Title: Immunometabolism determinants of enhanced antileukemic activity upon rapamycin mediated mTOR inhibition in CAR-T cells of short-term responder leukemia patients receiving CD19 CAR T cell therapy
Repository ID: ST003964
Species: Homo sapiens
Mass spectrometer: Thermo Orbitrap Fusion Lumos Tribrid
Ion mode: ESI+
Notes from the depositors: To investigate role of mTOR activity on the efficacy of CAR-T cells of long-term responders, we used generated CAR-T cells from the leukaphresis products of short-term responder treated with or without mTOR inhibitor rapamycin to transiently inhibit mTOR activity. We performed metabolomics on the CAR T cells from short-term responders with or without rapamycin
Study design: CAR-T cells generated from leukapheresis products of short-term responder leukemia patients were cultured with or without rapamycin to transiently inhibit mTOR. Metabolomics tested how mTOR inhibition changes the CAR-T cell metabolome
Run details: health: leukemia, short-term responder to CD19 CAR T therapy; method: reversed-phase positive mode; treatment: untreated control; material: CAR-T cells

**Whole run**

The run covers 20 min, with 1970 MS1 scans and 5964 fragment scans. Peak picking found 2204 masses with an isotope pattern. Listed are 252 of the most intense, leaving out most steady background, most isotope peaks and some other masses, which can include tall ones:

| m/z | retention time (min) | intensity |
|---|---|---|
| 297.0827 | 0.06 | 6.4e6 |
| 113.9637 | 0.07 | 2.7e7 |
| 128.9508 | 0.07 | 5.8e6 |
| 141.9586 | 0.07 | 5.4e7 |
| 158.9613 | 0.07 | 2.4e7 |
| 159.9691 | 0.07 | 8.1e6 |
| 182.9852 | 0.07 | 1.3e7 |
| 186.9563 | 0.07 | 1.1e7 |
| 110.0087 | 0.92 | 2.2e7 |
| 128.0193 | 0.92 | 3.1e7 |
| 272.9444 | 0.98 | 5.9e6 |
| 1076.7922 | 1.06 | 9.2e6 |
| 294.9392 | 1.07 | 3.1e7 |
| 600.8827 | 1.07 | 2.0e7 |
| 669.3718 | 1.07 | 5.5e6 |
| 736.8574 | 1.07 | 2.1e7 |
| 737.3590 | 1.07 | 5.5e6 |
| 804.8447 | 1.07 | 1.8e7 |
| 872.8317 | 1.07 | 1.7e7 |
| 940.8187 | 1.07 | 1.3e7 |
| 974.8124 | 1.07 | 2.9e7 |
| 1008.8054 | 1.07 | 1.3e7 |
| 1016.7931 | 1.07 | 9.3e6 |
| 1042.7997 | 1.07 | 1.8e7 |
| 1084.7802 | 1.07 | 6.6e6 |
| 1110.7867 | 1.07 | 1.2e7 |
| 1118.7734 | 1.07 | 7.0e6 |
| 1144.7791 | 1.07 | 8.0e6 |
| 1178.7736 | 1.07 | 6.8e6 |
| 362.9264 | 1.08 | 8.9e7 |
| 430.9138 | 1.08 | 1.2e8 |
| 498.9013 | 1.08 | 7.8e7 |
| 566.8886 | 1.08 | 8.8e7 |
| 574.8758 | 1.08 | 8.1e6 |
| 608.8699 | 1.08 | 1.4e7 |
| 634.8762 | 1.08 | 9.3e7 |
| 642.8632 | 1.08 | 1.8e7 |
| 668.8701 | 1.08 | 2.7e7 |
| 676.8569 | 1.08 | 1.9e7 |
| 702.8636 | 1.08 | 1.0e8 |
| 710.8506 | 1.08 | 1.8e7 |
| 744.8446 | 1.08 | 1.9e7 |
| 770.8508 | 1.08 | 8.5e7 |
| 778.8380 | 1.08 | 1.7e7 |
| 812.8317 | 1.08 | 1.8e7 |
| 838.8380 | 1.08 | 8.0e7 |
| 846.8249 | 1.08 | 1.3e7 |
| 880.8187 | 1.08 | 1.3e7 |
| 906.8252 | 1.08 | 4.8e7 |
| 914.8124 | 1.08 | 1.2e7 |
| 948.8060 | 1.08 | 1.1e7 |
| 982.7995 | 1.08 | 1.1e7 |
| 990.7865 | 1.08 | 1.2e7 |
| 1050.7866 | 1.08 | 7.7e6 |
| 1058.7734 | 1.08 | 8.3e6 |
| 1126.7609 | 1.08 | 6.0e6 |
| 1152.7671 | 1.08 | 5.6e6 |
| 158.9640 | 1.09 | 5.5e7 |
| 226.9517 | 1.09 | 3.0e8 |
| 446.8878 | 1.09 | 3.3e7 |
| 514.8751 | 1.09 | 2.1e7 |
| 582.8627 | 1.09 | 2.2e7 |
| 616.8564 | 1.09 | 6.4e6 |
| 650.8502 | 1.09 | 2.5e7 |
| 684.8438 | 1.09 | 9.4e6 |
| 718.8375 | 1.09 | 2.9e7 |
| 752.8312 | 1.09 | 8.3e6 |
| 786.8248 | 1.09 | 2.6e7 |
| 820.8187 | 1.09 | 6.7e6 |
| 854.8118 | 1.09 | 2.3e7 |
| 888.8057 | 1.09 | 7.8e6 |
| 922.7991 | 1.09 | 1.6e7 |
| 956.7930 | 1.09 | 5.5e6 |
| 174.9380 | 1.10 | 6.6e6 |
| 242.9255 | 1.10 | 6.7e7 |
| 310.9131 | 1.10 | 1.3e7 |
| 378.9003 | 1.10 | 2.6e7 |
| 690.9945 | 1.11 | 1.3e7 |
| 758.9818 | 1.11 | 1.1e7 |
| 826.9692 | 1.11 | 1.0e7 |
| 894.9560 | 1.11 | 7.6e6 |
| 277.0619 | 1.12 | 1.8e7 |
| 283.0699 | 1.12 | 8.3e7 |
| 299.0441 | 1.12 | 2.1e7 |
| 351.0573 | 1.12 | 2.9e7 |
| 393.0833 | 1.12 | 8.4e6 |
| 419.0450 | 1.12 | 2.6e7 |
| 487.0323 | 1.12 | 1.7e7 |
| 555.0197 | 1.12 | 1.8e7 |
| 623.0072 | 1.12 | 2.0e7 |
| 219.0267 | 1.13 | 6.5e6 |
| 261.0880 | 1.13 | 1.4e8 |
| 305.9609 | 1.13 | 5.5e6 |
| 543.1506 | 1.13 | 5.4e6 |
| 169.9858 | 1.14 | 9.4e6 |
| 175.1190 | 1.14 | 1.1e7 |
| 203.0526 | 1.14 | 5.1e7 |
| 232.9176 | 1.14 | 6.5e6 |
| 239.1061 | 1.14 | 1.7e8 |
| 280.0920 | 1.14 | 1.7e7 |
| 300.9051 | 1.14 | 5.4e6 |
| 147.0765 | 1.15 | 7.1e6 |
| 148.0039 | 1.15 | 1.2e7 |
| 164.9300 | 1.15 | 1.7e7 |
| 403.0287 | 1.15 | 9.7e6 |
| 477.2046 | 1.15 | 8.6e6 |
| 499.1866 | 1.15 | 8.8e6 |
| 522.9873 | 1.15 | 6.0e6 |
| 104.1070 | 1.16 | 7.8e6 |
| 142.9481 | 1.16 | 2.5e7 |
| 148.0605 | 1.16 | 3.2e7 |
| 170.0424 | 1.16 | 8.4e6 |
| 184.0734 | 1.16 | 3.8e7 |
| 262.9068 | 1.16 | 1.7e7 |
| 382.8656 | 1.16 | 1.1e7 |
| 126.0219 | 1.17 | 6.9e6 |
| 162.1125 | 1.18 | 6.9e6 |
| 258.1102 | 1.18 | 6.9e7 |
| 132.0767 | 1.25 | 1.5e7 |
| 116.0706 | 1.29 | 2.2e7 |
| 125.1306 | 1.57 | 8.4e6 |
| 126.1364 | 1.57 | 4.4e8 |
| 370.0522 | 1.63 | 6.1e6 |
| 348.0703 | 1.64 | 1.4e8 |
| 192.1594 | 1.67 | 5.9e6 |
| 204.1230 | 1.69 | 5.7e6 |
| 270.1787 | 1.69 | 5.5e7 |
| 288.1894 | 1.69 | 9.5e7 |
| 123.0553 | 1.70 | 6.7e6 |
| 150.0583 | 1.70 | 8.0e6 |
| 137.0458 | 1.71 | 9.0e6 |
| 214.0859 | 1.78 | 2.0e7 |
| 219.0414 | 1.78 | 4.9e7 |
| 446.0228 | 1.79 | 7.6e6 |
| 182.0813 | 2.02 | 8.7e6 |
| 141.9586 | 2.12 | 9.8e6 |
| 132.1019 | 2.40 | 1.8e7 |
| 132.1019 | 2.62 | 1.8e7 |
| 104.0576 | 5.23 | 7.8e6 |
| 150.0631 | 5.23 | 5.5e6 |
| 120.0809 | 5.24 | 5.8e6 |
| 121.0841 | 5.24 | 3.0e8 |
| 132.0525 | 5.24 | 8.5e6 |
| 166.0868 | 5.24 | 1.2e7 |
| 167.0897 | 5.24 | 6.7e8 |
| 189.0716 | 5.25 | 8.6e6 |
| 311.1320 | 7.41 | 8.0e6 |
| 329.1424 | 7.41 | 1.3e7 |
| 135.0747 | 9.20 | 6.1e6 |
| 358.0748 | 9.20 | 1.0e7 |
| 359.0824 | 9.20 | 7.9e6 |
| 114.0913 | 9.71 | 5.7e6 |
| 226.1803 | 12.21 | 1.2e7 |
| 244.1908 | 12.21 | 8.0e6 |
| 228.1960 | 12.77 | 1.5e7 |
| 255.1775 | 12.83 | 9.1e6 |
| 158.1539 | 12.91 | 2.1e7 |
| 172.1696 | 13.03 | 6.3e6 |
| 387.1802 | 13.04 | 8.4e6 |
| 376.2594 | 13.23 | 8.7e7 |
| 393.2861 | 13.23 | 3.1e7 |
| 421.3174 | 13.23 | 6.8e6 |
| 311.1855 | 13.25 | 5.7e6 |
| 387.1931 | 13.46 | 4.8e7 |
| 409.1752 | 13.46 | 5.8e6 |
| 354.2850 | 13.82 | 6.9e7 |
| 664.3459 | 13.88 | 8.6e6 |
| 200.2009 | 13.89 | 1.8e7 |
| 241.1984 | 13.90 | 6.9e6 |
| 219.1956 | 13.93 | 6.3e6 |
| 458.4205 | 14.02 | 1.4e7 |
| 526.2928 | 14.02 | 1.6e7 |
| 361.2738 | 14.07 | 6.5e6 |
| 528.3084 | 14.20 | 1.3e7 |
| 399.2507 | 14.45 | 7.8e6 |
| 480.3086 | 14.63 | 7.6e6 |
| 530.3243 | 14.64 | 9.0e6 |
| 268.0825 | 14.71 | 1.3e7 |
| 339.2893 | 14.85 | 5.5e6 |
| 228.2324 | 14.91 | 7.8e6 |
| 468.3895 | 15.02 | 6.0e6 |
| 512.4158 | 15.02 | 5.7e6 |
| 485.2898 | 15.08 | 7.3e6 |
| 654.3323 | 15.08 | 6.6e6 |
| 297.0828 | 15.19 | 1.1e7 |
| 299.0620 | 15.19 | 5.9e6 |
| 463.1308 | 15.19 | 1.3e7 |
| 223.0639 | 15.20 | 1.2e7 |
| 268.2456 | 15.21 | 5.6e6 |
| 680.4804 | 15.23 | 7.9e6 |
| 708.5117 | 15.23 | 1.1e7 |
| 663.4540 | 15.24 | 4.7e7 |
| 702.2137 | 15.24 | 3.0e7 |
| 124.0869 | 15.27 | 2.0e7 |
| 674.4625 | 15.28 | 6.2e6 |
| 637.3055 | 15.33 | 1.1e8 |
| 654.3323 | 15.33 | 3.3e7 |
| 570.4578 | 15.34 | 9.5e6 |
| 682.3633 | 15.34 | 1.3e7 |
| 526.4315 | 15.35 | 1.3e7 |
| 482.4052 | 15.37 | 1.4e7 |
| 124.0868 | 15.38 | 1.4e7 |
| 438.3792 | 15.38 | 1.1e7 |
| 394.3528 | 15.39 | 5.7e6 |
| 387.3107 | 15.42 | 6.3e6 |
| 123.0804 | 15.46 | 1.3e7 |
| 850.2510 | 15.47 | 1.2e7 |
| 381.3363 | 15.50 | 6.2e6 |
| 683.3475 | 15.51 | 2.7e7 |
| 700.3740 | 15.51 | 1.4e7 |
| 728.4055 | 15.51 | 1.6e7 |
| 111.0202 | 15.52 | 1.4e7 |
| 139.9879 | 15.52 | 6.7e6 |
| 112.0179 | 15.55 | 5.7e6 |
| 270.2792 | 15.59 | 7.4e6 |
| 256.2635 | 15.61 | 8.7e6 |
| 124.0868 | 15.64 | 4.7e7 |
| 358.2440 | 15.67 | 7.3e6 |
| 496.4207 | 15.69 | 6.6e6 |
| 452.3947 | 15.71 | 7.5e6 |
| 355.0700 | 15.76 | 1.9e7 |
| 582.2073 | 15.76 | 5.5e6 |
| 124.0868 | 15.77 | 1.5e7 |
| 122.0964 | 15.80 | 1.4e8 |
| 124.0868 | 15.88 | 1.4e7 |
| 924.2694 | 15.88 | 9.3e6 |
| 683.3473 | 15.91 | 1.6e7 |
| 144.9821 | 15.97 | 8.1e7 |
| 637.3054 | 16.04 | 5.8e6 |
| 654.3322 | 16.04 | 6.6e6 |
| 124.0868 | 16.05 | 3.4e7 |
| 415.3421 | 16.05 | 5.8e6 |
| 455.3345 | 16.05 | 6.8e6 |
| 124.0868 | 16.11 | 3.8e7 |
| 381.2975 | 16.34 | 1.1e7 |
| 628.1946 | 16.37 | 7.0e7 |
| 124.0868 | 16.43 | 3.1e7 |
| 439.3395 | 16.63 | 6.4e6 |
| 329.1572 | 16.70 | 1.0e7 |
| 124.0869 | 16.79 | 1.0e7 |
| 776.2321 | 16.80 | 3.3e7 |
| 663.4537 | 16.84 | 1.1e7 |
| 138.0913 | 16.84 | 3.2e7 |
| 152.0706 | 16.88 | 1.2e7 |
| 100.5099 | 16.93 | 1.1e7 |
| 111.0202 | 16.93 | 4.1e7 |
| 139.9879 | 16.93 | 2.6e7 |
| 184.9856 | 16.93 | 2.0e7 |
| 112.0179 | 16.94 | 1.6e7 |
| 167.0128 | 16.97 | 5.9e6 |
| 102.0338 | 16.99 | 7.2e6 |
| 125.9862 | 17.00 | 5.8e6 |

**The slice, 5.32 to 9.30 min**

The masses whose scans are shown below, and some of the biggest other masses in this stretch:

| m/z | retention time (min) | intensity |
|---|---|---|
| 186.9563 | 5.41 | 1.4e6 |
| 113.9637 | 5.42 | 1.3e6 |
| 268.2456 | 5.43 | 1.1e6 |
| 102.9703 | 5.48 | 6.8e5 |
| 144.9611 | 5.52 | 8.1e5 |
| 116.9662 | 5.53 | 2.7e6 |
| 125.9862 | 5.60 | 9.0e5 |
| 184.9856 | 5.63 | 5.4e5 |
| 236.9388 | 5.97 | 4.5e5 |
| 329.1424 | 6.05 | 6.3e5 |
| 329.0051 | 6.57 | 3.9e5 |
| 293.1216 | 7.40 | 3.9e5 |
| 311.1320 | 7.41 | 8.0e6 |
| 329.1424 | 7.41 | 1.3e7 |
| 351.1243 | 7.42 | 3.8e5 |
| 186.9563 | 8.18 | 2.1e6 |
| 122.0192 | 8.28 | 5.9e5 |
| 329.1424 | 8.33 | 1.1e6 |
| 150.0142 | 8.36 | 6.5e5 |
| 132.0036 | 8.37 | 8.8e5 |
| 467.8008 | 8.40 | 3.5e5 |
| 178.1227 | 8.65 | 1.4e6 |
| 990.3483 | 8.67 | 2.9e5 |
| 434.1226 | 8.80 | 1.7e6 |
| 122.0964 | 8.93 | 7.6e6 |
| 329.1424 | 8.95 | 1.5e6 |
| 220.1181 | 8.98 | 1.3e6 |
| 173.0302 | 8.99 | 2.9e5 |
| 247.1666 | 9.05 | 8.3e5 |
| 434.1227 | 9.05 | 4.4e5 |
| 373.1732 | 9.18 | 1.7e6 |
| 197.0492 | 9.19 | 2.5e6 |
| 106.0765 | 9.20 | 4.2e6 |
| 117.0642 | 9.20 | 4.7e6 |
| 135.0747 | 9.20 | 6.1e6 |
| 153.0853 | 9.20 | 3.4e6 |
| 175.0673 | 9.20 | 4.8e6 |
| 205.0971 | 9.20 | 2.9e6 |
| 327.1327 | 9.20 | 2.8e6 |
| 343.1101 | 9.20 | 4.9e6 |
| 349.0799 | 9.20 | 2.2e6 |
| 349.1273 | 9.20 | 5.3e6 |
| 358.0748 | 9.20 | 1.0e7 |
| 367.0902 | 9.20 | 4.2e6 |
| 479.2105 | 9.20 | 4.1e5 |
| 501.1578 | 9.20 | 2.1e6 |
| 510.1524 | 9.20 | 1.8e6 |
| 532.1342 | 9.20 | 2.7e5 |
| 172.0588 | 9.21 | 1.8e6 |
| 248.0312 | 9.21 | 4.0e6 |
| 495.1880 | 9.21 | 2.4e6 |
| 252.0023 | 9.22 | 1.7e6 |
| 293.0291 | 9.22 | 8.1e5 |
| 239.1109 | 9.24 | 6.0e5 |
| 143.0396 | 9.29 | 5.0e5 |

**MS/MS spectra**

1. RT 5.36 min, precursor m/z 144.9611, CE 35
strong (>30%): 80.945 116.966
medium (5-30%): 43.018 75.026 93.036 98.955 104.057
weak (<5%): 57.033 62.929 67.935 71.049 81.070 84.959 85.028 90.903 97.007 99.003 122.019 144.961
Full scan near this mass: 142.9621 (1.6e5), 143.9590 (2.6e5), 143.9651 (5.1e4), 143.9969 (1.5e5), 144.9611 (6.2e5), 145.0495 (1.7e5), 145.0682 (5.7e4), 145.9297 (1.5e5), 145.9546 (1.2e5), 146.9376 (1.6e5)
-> Neutral losses: CO to 116.966, CH2O2 to 98.955, CH2O2 + H2O to 80.945.

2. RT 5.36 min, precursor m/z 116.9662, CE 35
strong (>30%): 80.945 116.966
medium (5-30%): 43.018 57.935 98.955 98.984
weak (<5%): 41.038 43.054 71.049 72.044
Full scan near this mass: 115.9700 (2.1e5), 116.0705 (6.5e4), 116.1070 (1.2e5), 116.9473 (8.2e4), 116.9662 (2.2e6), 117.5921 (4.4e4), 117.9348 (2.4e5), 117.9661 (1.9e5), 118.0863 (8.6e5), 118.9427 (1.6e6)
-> Likely inorganic or metal-containing ion.

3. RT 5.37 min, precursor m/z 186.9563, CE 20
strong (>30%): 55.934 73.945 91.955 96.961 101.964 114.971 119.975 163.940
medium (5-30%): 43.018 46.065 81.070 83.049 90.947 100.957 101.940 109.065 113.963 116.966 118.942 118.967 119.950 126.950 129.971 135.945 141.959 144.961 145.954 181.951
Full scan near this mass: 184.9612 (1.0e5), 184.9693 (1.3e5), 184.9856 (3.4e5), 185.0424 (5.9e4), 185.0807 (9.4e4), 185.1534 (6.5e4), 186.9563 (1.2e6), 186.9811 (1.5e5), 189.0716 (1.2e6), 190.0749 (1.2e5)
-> Likely inorganic or metal-containing ion.

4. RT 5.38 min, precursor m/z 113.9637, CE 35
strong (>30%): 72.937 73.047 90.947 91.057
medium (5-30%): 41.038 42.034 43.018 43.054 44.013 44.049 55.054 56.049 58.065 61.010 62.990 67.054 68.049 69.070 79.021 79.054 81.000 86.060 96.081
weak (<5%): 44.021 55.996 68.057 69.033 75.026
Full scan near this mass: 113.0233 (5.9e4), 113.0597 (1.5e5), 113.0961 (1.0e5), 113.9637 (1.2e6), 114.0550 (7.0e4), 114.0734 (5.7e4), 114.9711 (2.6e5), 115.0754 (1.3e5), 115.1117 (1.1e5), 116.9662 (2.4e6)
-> No confident match or formula.

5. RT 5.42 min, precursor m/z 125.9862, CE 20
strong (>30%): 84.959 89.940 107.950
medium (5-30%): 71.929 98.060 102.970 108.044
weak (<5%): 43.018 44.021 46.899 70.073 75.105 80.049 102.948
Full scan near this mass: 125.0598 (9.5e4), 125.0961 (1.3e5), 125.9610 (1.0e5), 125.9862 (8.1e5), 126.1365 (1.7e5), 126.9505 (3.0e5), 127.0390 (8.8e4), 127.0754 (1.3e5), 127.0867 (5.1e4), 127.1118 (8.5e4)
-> Likely inorganic or metal-containing ion.

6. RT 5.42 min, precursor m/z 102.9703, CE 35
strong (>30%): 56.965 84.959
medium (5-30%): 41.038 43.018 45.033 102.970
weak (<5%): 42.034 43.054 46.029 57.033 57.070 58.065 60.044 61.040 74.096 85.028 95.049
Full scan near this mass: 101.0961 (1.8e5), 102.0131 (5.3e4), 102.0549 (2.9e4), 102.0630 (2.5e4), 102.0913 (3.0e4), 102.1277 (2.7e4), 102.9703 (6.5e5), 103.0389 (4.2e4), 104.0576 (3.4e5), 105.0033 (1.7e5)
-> Neutral losses: H2O to 84.959, CH2O2 to 56.965.

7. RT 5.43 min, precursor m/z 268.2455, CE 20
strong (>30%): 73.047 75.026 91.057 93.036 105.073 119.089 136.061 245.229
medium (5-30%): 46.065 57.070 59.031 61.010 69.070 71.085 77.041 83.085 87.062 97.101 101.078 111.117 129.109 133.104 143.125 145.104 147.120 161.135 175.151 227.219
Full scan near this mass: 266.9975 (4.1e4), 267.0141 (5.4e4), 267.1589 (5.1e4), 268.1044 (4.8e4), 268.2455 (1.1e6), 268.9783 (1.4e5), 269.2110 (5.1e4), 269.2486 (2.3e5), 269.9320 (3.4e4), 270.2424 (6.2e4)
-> Low-mass fragments fit 57.070 C4H9+, 46.065 C2H8N+.

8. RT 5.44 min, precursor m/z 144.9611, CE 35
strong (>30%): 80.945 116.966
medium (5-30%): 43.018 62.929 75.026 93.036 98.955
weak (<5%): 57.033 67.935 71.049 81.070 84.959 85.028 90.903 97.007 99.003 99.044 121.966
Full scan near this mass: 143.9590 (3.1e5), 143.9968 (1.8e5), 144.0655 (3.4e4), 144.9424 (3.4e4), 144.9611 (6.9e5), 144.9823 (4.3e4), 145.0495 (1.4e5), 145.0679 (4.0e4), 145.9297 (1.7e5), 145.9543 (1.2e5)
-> Neutral losses: CO to 116.966, CH2O2 to 98.955, CH2O2 + H2O to 80.945.

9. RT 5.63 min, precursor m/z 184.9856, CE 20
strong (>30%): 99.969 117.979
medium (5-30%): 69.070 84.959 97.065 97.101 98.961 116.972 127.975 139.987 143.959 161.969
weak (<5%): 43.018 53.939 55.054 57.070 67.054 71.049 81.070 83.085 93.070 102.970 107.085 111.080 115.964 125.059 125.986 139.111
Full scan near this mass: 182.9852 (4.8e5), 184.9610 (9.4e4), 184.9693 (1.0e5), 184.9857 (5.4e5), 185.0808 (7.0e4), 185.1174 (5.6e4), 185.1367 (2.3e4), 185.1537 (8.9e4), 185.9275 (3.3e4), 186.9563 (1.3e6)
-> Likely inorganic or metal-containing ion. This scan alone may not settle the call.

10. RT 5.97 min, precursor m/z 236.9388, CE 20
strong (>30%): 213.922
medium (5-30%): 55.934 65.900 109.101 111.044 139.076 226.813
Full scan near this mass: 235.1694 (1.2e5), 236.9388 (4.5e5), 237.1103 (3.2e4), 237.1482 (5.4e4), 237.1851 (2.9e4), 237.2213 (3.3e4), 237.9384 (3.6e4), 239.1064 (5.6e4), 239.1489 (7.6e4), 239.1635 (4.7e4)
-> Likely inorganic or metal-containing ion.

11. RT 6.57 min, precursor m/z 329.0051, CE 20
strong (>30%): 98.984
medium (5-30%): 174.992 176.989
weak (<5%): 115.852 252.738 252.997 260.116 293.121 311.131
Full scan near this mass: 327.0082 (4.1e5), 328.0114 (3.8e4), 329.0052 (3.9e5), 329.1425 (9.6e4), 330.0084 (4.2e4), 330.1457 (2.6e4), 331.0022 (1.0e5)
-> Best ion formula, uncertain: C9H19Cl3O4P+. The selected precursor is its M+2 isotope peak.

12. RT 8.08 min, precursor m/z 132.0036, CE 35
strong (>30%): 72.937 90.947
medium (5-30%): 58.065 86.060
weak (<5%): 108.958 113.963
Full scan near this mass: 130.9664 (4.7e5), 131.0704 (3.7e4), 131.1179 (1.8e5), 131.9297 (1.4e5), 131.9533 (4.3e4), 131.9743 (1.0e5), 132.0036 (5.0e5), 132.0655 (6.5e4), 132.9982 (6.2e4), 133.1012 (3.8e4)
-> Unassigned.

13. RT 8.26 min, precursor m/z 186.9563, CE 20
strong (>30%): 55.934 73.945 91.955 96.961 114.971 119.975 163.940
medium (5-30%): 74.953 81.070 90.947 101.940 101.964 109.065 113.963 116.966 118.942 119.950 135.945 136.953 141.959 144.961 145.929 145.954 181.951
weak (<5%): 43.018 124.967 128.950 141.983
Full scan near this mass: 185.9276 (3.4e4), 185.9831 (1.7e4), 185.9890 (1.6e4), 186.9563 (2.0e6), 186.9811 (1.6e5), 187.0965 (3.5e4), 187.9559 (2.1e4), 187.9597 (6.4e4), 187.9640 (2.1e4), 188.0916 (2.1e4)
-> Likely inorganic or metal-containing ion.

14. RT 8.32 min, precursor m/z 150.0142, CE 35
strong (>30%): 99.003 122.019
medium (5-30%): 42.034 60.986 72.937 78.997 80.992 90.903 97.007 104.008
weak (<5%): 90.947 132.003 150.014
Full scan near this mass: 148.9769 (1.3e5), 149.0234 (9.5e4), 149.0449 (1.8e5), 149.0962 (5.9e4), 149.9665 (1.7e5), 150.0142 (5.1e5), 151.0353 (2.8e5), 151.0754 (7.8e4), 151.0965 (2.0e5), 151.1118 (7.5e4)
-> Neutral losses: CO to 122.019, CH2O2 to 104.008. Low-mass fragments fit 42.034 C2H4N+.

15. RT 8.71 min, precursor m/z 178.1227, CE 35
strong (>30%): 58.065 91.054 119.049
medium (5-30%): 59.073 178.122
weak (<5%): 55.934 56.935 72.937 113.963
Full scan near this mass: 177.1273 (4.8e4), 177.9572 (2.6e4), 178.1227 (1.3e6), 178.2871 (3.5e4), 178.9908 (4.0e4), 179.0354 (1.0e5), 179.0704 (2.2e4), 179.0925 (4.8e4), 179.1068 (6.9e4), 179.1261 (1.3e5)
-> Composition C11H16NO+; not identified further.
Assigned peaks: m/z 178.122 precursor; m/z 119.049 C8H7O+; m/z 91.054 C7H7+; m/z 58.065 C3H8N+
Structure candidates for C11H16NO [M]+, most likely first: (3-formylphenyl)methyl-trimethylazanium, C[N+](C)(C)Cc1cccc(C=O)c1, p=34%; (2-formylphenyl)methyl-trimethylazanium, C[N+](C)(C)Cc1ccccc1C=O, p=27%; trimethyl(phenacyl)azanium, C[N+](C)(C)CC(=O)c1ccccc1, p=16%; (4-formylphenyl)methyl-trimethylazanium, C[N+](C)(C)Cc1ccc(C=O)cc1, p=4%; none of these, p=19%

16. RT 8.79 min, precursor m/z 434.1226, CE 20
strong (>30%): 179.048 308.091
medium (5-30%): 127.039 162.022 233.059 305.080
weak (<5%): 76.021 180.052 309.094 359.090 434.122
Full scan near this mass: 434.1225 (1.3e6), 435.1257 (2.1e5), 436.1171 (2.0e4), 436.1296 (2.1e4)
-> C16H24N3O9S+; most likely C16H23N3O9S as [M+H]+. No structure assigned.
Assigned peaks: m/z 434.122 precursor; m/z 308.091 C10H18N3O6S+; m/z 305.080 C11H17N2O6S+; m/z 162.022 C5H8NO3S+; m/z 127.039 C6H7O3+

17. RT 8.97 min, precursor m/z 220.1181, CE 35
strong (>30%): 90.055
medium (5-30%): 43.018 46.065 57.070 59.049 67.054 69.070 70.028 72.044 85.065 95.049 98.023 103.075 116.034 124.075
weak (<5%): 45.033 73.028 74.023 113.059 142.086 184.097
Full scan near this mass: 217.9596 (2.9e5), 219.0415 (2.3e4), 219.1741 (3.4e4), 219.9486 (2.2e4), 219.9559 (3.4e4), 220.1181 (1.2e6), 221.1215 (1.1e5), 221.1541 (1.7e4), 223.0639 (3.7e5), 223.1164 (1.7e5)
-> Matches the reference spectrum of pantothenic acid. Formula C9H17NO5, ion [M+H]+, structure C(O)(C(O)=NCCC(=O)O)C(C)(C)CO. Compound class: Organic oxygen compounds > Organooxygen compounds.
Assigned peaks: m/z 184.097 C9H14NO3+; m/z 142.086 C7H12NO2+; m/z 124.075 C7H10NO+; m/z 116.034 C4H6NO3+; m/z 113.059 C6H9O2+; m/z 103.075 C5H11O2+; m/z 98.023 C4H4NO2+; m/z 95.049 C6H7O+; m/z 90.055 C3H8NO2+; m/z 85.065 C5H9O+; m/z 74.023 C2H4NO2+; m/z 73.028 C3H5O2+; m/z 72.044 C3H6NO+; m/z 70.028 C3H4NO+; m/z 69.070 C5H9+; m/z 67.054 C5H7+; m/z 59.049 C3H7O+; m/z 57.070 C4H9+; m/z 45.033 C2H5O+; m/z 43.018 C2H3O+

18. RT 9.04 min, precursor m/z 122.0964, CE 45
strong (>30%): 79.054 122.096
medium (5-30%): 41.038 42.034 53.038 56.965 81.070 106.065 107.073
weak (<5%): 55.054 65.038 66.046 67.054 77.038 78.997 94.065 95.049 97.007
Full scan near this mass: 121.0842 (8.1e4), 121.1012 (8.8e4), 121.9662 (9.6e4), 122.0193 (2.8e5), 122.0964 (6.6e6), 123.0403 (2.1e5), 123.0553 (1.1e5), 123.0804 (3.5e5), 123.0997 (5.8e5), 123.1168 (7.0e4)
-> C8H12N+; most likely C8H11N as [M+H]+. No structure assigned. Likely class: Pyridines and derivatives.
Assigned peaks: m/z 122.096 precursor; m/z 107.073 C7H9N+•; m/z 106.065 C7H8N+; m/z 81.070 C6H9+; m/z 79.054 C6H7+; m/z 77.038 C6H5+; m/z 65.038 C5H5+; m/z 53.038 C4H5+; m/z 42.034 C2H4N+; m/z 41.038 C3H5+
Structure candidates for C8H11N [M+H]+, most likely first: 2,4,6-Trimethylpyridine, Cc1cc(C)nc(C)c1, p=57%; 2,3,6-trimethylpyridine, Cc1ccc(C)c(C)n1, p=5%; none of these, p=38%

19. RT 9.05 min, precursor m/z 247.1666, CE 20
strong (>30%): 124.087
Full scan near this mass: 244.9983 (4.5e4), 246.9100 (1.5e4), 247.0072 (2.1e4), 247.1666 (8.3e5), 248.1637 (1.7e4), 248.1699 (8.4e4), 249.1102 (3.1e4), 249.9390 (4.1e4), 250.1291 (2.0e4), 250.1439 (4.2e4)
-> Composition C12H19N6+; not identified further.
Assigned peaks: m/z 124.087 C6H10N3+

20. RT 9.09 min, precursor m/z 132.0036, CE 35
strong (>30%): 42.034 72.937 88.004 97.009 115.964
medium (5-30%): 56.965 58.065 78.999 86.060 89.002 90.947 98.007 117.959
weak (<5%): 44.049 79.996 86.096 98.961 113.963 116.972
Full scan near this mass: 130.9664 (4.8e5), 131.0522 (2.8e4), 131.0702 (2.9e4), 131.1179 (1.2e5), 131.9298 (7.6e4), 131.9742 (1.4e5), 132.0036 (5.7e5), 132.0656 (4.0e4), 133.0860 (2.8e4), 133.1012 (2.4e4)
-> No confident match or formula.

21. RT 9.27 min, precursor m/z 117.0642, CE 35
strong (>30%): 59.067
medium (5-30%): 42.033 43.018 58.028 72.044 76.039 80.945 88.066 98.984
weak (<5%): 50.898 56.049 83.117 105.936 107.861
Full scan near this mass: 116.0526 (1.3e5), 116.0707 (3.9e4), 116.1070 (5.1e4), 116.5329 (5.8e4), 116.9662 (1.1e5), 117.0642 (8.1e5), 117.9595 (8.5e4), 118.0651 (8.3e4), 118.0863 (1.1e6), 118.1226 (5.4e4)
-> Low-mass fragments fit 76.039 C2H6NO2+, 72.044 C3H6NO+, 43.018 C2H3O+.

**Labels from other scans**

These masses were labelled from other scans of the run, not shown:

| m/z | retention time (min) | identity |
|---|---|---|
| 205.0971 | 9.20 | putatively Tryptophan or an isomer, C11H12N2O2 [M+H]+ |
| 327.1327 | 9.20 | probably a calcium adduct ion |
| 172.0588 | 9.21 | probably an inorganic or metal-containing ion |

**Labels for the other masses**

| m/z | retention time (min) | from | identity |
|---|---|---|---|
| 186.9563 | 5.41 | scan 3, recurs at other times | probably an inorganic or metal-containing ion (perhaps background, or a peak's tail) |
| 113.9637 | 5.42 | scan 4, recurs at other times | unlabelled (perhaps background, or a peak's tail) |
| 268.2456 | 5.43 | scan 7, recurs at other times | unlabelled (perhaps background, or a peak's tail) |
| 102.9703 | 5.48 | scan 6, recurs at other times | unlabelled (perhaps background, or a peak's tail) |
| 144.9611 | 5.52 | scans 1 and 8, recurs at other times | unlabelled (perhaps background, or a peak's tail) |
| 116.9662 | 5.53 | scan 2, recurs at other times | probably an inorganic or metal-containing ion (perhaps background, or a peak's tail) |
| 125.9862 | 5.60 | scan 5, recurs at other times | probably an inorganic or metal-containing ion (perhaps background, or a peak's tail) |
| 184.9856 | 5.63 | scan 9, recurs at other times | probably an inorganic or metal-containing ion (perhaps background, or a peak's tail) |
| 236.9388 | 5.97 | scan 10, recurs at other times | probably an inorganic or metal-containing ion (perhaps background, or a peak's tail) |
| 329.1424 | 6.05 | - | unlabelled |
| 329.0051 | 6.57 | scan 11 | perhaps an isotope peak of C9H19Cl3O4P+ |
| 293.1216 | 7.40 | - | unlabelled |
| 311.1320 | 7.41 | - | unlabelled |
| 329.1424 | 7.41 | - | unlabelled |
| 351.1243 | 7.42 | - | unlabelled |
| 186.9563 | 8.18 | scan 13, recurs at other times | probably an inorganic or metal-containing ion (perhaps background, or a peak's tail) |
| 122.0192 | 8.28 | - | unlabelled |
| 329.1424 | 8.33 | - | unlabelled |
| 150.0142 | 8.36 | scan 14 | unlabelled |
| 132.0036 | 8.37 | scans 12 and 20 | unlabelled |
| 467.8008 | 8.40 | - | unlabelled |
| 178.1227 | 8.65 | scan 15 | C11H16NO+ |
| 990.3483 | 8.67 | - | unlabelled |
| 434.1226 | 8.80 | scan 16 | probably C16H23N3O9S [M+H]+ |
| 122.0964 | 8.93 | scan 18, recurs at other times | probably C8H11N [M+H]+ (perhaps background, or a peak's tail) |
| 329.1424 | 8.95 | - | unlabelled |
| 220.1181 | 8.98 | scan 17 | putatively pantothenic acid, C9H17NO5 [M+H]+ |
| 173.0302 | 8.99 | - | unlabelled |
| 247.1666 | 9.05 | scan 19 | C12H19N6+ |
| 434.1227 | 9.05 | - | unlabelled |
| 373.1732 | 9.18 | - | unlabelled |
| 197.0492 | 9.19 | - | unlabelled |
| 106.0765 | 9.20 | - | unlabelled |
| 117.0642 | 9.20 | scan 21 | unlabelled |
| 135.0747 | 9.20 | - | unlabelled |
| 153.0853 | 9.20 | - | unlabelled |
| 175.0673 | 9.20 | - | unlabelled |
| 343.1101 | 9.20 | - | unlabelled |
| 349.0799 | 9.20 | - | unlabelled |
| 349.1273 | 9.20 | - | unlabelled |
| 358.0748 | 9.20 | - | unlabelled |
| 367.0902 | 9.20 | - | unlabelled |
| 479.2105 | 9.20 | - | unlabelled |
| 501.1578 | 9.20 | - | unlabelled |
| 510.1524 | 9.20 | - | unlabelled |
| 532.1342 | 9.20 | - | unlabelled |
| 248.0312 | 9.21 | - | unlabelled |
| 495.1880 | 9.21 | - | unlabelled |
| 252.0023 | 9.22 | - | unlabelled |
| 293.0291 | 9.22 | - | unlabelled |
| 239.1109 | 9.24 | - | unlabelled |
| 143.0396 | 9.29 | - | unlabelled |